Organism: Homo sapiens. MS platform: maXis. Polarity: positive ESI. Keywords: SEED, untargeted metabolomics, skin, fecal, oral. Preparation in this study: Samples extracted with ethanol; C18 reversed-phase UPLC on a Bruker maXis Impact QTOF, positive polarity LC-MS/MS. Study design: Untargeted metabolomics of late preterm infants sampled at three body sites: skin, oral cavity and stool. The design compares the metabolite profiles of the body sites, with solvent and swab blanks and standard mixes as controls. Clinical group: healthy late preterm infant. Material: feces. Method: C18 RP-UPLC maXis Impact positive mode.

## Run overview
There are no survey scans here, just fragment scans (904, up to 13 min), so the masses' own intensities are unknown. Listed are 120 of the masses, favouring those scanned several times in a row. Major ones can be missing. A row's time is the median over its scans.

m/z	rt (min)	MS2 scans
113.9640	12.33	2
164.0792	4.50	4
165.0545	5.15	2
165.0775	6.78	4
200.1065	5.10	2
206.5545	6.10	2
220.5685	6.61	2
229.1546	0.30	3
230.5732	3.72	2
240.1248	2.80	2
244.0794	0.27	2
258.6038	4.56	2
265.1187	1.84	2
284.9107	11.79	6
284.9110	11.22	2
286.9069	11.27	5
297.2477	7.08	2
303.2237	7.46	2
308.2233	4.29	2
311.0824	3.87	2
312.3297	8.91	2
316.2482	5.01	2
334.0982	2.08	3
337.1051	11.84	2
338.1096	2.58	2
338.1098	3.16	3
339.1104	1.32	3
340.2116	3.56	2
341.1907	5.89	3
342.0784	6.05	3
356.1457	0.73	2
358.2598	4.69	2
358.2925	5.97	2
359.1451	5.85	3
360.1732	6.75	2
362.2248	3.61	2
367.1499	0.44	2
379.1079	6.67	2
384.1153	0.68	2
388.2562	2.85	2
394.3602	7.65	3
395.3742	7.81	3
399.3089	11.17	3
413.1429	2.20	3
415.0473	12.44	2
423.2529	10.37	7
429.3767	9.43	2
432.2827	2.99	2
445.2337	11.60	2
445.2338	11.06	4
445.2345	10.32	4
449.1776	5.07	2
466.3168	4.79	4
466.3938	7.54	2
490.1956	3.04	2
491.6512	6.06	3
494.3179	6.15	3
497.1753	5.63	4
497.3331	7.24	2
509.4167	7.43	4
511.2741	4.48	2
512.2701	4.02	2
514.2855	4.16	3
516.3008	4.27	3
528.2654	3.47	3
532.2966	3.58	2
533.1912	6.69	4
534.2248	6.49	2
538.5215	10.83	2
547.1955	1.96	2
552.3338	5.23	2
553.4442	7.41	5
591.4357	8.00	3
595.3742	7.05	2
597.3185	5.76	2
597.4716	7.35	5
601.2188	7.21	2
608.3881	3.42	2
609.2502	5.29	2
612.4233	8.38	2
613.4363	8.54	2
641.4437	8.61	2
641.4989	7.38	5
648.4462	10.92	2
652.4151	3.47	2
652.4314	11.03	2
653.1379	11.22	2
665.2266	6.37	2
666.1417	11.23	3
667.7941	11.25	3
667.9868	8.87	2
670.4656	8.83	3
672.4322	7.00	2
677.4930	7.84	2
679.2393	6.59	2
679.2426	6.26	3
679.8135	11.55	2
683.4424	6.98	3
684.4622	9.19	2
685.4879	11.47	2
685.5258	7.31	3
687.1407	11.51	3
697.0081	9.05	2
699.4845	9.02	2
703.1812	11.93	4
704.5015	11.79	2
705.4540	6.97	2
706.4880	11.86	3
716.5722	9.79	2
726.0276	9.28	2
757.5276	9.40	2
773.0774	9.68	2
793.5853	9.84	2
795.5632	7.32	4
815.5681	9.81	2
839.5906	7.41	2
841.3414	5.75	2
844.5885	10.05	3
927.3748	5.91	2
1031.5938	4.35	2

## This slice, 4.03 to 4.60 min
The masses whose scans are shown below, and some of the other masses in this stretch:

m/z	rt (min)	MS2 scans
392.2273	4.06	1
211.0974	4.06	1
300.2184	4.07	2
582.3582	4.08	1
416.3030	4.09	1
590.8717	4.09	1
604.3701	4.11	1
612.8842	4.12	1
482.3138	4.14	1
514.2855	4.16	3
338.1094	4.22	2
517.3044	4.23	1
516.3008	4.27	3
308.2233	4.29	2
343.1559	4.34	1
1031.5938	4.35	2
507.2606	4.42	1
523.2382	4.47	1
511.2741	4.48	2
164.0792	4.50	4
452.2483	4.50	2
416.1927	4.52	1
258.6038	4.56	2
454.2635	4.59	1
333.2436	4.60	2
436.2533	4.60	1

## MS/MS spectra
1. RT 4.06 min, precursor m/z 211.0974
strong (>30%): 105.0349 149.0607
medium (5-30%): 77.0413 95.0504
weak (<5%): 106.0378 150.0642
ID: Likely 2-(2-Hydroxyethoxy)ethyl benzoate, O=C(OCCOCCO)c1ccccc1 (C11H14O4, [M+H]+). Estimated probability 0.75.
Structure candidates for C11H14O4 [M+H]+, most likely first: 2-(2-Hydroxyethoxy)ethyl benzoate, O=C(OCCOCCO)c1ccccc1 (75%) | none of these (25%)
Assigned peaks: m/z 95.0504 C6H7O+ | m/z 105.0349 C7H5O+ benzoyl | m/z 149.0607 C9H9O2+ (piece *CCOC(=O)c1ccccc1)

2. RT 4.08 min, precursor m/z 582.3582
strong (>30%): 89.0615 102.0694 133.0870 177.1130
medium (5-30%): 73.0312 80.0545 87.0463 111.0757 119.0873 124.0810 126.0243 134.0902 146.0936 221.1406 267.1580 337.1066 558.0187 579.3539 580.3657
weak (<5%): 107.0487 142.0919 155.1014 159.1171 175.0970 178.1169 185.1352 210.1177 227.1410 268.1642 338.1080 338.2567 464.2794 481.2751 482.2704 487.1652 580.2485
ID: Ion formula probably C38H48NO4+. This ion alone may not settle the call. Estimated probability 0.67.
Assigned peaks: m/z 119.0873 C9H11+ | m/z 175.0970 C8H15O4+ | m/z 267.1580 C15H23O4+

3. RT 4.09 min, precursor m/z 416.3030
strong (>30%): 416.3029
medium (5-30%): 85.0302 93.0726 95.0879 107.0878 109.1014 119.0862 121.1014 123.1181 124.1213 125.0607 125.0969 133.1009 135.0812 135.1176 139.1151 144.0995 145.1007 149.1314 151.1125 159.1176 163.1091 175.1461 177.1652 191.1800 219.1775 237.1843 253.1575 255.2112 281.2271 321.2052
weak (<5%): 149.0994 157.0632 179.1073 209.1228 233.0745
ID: Likely formula C22H41NO6 ([M+H]+, ion C22H42NO6+). Estimated probability 0.77.
Assigned peaks: m/z 85.0302 C4H5O2+ | m/z 109.1014 C8H13+ | m/z 119.0862 C9H11+ | m/z 121.1014 C9H13+ | m/z 123.1181 C9H15+ | m/z 125.0607 C7H9O2+ | m/z 125.0969 C8H13O+ | m/z 133.1009 C10H13+ | m/z 135.0812 C9H11O+ | m/z 135.1176 C10H15+ | m/z 145.1007 C11H13+ | m/z 149.1314 C11H17+ | m/z 151.1125 C10H15O+ | m/z 159.1176 C12H15+ | m/z 177.1652 C13H21+ | m/z 179.1073 C11H15O2+ | m/z 191.1800 C14H23+ | m/z 219.1775 C15H23O+ | m/z 237.1843 C15H25O2+ | m/z 255.2112 C19H27+ | m/z 281.2271 C21H29+ | m/z 321.2052 C19H29O4+ | m/z 416.3029 C22H42NO6+ (precursor)

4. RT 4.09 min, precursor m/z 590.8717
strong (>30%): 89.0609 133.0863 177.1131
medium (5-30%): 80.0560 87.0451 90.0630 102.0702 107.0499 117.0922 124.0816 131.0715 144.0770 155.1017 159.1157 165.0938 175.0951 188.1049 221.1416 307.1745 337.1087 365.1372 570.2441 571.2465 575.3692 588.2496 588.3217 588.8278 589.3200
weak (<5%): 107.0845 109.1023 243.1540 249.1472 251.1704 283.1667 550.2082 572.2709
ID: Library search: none. Formula: undetermined. Small ions: 89.0609 C4H9O2+, 87.0451 C4H7O2+. Commonly read as 89.0609 (polyethylene glycol unit), though other structures fit.

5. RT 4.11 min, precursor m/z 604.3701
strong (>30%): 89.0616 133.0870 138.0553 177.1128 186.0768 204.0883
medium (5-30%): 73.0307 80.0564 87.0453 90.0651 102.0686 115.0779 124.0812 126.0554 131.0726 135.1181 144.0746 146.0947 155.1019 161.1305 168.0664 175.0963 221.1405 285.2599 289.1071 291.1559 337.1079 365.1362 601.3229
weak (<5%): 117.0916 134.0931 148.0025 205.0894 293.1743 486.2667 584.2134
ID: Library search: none. Formula: undetermined. Small ions: 135.1181 C10H15+, 89.0616 C4H9O2+, 87.0453 C4H7O2+. Commonly read as 89.0616 (polyethylene glycol unit), though other structures fit.

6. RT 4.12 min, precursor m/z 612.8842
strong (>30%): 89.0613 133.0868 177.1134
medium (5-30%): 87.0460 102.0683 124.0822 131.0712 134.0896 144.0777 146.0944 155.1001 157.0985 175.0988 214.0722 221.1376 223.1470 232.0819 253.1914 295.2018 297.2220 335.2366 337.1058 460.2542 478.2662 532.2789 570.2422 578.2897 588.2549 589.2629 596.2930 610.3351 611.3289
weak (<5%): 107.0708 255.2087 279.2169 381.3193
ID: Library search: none. Formula: undetermined. Small ions: 89.0613 C4H9O2+, 87.0460 C4H7O2+. Commonly read as 89.0613 (polyethylene glycol unit), though other structures fit.

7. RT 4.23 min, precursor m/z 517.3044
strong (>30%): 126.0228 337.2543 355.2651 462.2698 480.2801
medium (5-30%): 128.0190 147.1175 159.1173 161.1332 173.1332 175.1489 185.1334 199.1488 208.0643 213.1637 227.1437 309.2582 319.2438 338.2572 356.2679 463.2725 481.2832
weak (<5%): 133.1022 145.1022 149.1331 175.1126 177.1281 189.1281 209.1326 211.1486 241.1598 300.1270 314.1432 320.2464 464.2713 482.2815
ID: Tentatively taurohyocholic acid, CC(CCC(=O)NCCS(=O)(=O)O)C1CCC2C3C(O)C(O)C4CC(O)CCC4(C)C3CCC12C (C26H45NO7S, [M+H]+). The selected precursor is its M+1 isotope peak. Estimated probability 0.67.

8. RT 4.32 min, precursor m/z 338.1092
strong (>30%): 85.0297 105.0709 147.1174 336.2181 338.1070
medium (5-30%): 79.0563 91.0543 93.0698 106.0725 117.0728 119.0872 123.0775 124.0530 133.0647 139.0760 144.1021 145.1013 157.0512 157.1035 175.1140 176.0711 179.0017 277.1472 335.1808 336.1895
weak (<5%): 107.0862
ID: Tentatively Diethylene glycol dibenzoate, O=C(OCCOCCOC(=O)c1ccccc1)c1ccccc1 (C18H18O5, [M+Na]+). The selected precursor is its M+1 isotope peak. Estimated probability 0.69.

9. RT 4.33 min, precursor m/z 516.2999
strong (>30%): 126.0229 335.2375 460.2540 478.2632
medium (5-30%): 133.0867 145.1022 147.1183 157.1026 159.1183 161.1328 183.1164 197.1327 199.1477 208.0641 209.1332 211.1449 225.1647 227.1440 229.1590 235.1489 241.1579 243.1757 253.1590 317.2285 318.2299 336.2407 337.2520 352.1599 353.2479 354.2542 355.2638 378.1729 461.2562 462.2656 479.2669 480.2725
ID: Likely Taurocholic acid, CC(CCC(=O)NCCS(=O)(=O)O)C1CCC2C3C(O)CC4CC(O)CCC4(C)C3CC(O)C12C or a close isomer (C26H45NO7S, [M+H]+). Estimated probability 0.82. Class: Steroids and steroid derivatives.
Structure candidates for C26H45NO7S [M+H]+, most likely first: Taurocholic acid, CC(CCC(=O)NCCS(=O)(=O)O)C1CCC2C3C(O)CC4CC(O)CCC4(C)C3CC(O)C12C (6%) | CC(CCC(=O)NCCS(=O)(=O)O)C1CCC2C3(O)CCC4CC(O)CCC4(C)C3CC(O)C12C (6%) | CC(CCC(=O)O)C1CCC2C3C(O)CC4CC(O)CC(S(=O)(=O)CCN)C4(C)C3CC(O)C12C (6%) | none of these (82%)
Assigned peaks: m/z 126.0229 C2H8NO3S+ | m/z 145.1022 C11H13+ | m/z 147.1183 C11H15+ | m/z 157.1026 C12H13+ | m/z 159.1183 C12H15+ | m/z 161.1328 C12H17+ | m/z 183.1164 C14H15+ | m/z 197.1327 C15H17+ | m/z 199.1477 C15H19+ | m/z 208.0641 C7H14NO4S+ | m/z 209.1332 C16H17+ | m/z 225.1647 C17H21+ | m/z 227.1440 C16H19O+ | m/z 229.1590 C16H21O+ | m/z 235.1489 C18H19+ | m/z 241.1579 C17H21O+ | m/z 253.1590 C18H21O+ | m/z 337.2520 C24H33O+ | m/z 462.2656 C26H40NO4S+ (loss of 3 H2O)

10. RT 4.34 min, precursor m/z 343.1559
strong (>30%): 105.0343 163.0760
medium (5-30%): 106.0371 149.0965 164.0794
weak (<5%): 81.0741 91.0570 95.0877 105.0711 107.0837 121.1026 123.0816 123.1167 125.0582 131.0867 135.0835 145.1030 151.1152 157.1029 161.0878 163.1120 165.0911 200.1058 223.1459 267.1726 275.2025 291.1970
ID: Tentatively Di(propylene glycol) dibenzoate, CC(COCC(C)OC(=O)c1ccccc1)OC(=O)c1ccccc1 (C20H22O5, [M+H]+). Estimated probability 0.59.
Structure candidates for C20H22O5 [M+H]+, most likely first: Di(propylene glycol) dibenzoate, CC(COCC(C)OC(=O)c1ccccc1)OC(=O)c1ccccc1 (59%) | 2-(2-benzoyloxypropoxy)propyl benzoate, CC(COC(=O)c1ccccc1)OCC(C)OC(=O)c1ccccc1 (11%) | 3-(3-benzoyloxypropoxy)propyl benzoate, O=C(OCCCOCCCOC(=O)c1ccccc1)c1ccccc1 (10%) | 2-(1-benzoyloxypropan-2-yloxy)propyl benzoate, CC(COC(=O)c1ccccc1)OC(C)COC(=O)c1ccccc1 (9%) | none of these (11%)
Assigned peaks: m/z 105.0343 C7H5O+ | m/z 149.0965 C10H13O+ | m/z 163.0760 C10H11O2+

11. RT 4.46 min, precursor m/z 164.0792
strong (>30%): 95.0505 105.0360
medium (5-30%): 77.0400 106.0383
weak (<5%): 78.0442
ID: Ion formula C10H11O2+; adduct and structure open. The selected precursor is its M+1 isotope peak.

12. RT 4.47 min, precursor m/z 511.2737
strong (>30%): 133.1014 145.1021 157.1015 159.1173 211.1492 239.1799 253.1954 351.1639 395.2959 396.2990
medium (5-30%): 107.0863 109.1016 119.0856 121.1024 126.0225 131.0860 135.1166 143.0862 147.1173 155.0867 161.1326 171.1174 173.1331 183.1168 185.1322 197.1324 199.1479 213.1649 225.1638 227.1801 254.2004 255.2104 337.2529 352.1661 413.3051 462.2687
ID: Likely formula C27H42O7S ([M+H]+, ion C27H43O7S+). Estimated probability 0.75. Class: Steroids and steroid derivatives.
Assigned peaks: m/z 107.0863 C8H11+ | m/z 109.1016 C8H13+ | m/z 119.0856 C9H11+ | m/z 121.1024 C9H13+ | m/z 131.0860 C10H11+ | m/z 133.1014 C10H13+ | m/z 135.1166 C10H15+ | m/z 143.0862 C11H11+ | m/z 145.1021 C11H13+ | m/z 147.1173 C11H15+ | m/z 155.0867 C12H11+ | m/z 157.1015 C12H13+ | m/z 159.1173 C12H15+ | m/z 161.1326 C12H17+ | m/z 171.1174 C13H15+ | m/z 173.1331 C13H17+ | m/z 183.1168 C14H15+ | m/z 185.1322 C14H17+ | m/z 197.1324 C15H17+ | m/z 199.1479 C15H19+ | m/z 211.1492 C16H19+ | m/z 213.1649 C16H21+ | m/z 225.1638 C17H21+ | m/z 227.1801 C17H23+ | m/z 239.1799 C18H23+ | m/z 253.1954 C19H25+ | m/z 255.2104 C19H27+ | m/z 351.1639 C19H27O4S+ | m/z 395.2959 C24H43O2S+ | m/z 413.3051 C27H41O3+ (loss of H2O4S)

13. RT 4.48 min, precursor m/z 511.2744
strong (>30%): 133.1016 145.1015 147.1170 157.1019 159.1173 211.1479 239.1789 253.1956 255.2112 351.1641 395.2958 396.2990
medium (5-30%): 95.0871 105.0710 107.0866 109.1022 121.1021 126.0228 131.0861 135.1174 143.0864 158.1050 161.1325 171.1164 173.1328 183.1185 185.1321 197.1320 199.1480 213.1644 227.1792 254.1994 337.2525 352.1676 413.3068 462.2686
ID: Likely formula C27H42O7S ([M+H]+, ion C27H43O7S+). Estimated probability 0.75.
Assigned peaks: m/z 95.0871 C7H11+ | m/z 105.0710 C8H9+ | m/z 107.0866 C8H11+ | m/z 109.1022 C8H13+ | m/z 121.1021 C9H13+ | m/z 131.0861 C10H11+ | m/z 133.1016 C10H13+ | m/z 135.1174 C10H15+ | m/z 143.0864 C11H11+ | m/z 145.1015 C11H13+ | m/z 147.1170 C11H15+ | m/z 157.1019 C12H13+ | m/z 159.1173 C12H15+ | m/z 161.1325 C12H17+ | m/z 171.1164 C13H15+ | m/z 173.1328 C13H17+ | m/z 183.1185 C14H15+ | m/z 185.1321 C14H17+ | m/z 197.1320 C15H17+ | m/z 199.1480 C15H19+ | m/z 211.1479 C16H19+ | m/z 213.1644 C16H21+ | m/z 227.1792 C17H23+ | m/z 239.1789 C18H23+ | m/z 253.1956 C19H25+ | m/z 255.2112 C19H27+ | m/z 337.2525 C24H33O+ | m/z 351.1641 C19H27O4S+ | m/z 395.2958 C24H43O2S+ | m/z 413.3068 C27H41O3+ (loss of H2O4S)

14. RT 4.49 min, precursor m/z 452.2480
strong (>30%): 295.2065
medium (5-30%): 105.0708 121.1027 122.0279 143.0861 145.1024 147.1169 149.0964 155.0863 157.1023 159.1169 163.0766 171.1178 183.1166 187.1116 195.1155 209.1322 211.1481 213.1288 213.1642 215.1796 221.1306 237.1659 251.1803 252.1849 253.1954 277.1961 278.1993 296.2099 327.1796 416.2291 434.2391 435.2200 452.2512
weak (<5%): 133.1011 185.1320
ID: Likely formula C24H37NO5S ([M+H]+, ion C24H38NO5S+). Estimated probability 0.74.
Assigned peaks: m/z 105.0708 C8H9+ | m/z 121.1027 C9H13+ | m/z 122.0279 C3H8NO2S+ | m/z 133.1011 C10H13+ | m/z 143.0861 C11H11+ | m/z 145.1024 C11H13+ | m/z 147.1169 C11H15+ | m/z 149.0964 C10H13O+ | m/z 155.0863 C12H11+ | m/z 157.1023 C12H13+ | m/z 159.1169 C12H15+ | m/z 163.0766 C10H11O2+ | m/z 171.1178 C13H15+ | m/z 183.1166 C14H15+ | m/z 185.1320 C14H17+ | m/z 187.1116 C13H15O+ | m/z 195.1155 C15H15+ | m/z 209.1322 C16H17+ | m/z 211.1481 C16H19+ | m/z 213.1642 C16H21+ | m/z 215.1796 C16H23+ | m/z 221.1306 C17H17+ | m/z 251.1803 C19H23+ | m/z 253.1954 C19H25+ | m/z 327.1796 C21H27OS+ | m/z 416.2291 C24H34NO3S+ (loss of 2 H2O) | m/z 434.2391 C24H36NO4S+ (loss of H2O) | m/z 435.2200 C24H35O5S+ (loss of NH3) | m/z 452.2512 C24H38NO5S+ (precursor)

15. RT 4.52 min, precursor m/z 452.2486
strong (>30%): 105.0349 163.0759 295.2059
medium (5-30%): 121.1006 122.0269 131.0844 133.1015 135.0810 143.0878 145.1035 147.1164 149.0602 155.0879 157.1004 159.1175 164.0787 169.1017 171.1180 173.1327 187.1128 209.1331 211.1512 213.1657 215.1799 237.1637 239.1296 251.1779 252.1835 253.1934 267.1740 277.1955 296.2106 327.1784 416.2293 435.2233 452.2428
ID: Ion formula probably C24H38NO5S+. This scan alone may not settle the call. Estimated probability 0.73.
Assigned peaks: m/z 105.0349 C7H5O+ | m/z 121.1006 C9H13+ | m/z 122.0269 C3H8NO2S+ | m/z 131.0844 C10H11+ | m/z 133.1015 C10H13+ | m/z 135.0810 C9H11O+ | m/z 145.1035 C8H17S+ | m/z 147.1164 C11H15+ | m/z 149.0602 C9H9O2+ | m/z 155.0879 C9H15S+ | m/z 157.1004 C12H13+ | m/z 159.1175 C12H15+ | m/z 163.0759 C10H11O2+ | m/z 169.1017 C13H13+ | m/z 171.1180 C13H15+ | m/z 173.1327 C13H17+ | m/z 187.1128 C13H15O+ | m/z 209.1331 C16H17+ | m/z 215.1799 C16H23+ | m/z 237.1637 C18H21+ | m/z 251.1779 C19H23+ | m/z 253.1934 C19H25+ | m/z 267.1740 C19H23O+ | m/z 277.1955 C21H25+ | m/z 295.2059 C21H27O+ | m/z 327.1784 C21H27OS+ | m/z 416.2293 C24H34NO3S+ (loss of 2 H2O) | m/z 435.2233 C24H35O5S+ (loss of NH3) | m/z 452.2428 C24H38NO5S+ (precursor)

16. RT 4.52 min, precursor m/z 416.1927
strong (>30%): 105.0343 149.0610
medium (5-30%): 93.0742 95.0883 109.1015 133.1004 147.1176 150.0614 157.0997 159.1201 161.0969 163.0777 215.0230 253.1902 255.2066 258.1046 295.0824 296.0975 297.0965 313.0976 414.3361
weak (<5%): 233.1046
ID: Ion formula probably C19H30NO9+. Estimated probability 0.73.
Structure candidates for C19H26O9 [M+NH4]+, most likely first: O=C(O)CCC(=O)OCCOCCOCCOCCOC(=O)c1ccccc1 (in silico) (20%) | none of these (80%)
Assigned peaks: m/z 105.0343 C7H5O+ | m/z 109.1015 C8H13+ | m/z 133.1004 C10H13+ | m/z 147.1176 C11H15+ | m/z 149.0610 C9H9O2+ | m/z 157.0997 C12H13+ | m/z 161.0969 C11H13O+ | m/z 163.0777 C10H11O2+ | m/z 233.1046 C10H17O6+ | m/z 296.0975 C10H18NO9+ | m/z 297.0965 C14H17O7+

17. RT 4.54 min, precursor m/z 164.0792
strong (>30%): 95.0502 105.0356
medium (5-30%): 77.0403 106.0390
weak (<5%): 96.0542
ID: Ion formula C10H11O2+; adduct and structure open. The selected precursor is its M+1 isotope peak. Estimated probability 0.97.

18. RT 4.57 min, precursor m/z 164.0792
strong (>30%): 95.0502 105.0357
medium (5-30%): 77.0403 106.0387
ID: Ion formula C10H11O2+; adduct and structure open. The selected precursor is its M+1 isotope peak.

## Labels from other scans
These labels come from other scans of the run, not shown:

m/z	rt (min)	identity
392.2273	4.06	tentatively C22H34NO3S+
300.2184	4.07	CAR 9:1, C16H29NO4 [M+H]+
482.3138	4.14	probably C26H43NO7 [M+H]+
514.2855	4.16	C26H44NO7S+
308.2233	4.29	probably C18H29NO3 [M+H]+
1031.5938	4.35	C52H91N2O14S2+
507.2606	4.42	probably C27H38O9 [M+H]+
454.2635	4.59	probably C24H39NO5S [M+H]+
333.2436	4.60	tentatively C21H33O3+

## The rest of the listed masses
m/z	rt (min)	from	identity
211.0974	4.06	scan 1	likely 2-(2-Hydroxyethoxy)ethyl benzoate, C11H14O4 [M+H]+, usually a lab contaminant
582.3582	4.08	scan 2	tentatively C38H48NO4+
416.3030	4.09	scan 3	probably C22H41NO6 [M+H]+
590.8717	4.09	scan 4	not assigned
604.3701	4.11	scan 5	not assigned
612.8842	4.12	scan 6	not assigned
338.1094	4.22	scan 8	perhaps an isotope peak of C18H18NaO5+
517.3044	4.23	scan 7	perhaps an isotope peak of C26H46NO7S+
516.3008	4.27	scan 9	likely Taurocholic acid or an isomer, C26H45NO7S [M+H]+
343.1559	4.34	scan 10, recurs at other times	tentatively Di(propylene glycol) dibenzoate, C20H22O5 [M+H]+, usually a lab contaminant (perhaps background, or a peak's tail)
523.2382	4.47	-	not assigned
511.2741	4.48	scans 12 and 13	probably C27H42O7S [M+H]+
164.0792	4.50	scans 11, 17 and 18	perhaps an isotope peak of C10H11O2+
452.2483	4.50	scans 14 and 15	probably C24H37NO5S [M+H]+
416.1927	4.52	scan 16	tentatively C19H30NO9+
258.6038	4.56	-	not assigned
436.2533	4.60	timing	probably [M+H-H2O]+ of the molecule that gives 454.2635 (C24H39NO5S)

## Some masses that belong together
- At 4.59 min, 2 masses probably come from one molecule, C24H39NO5S: 454.2635 [M+H]+ and 436.2533 [M+H-H2O]+.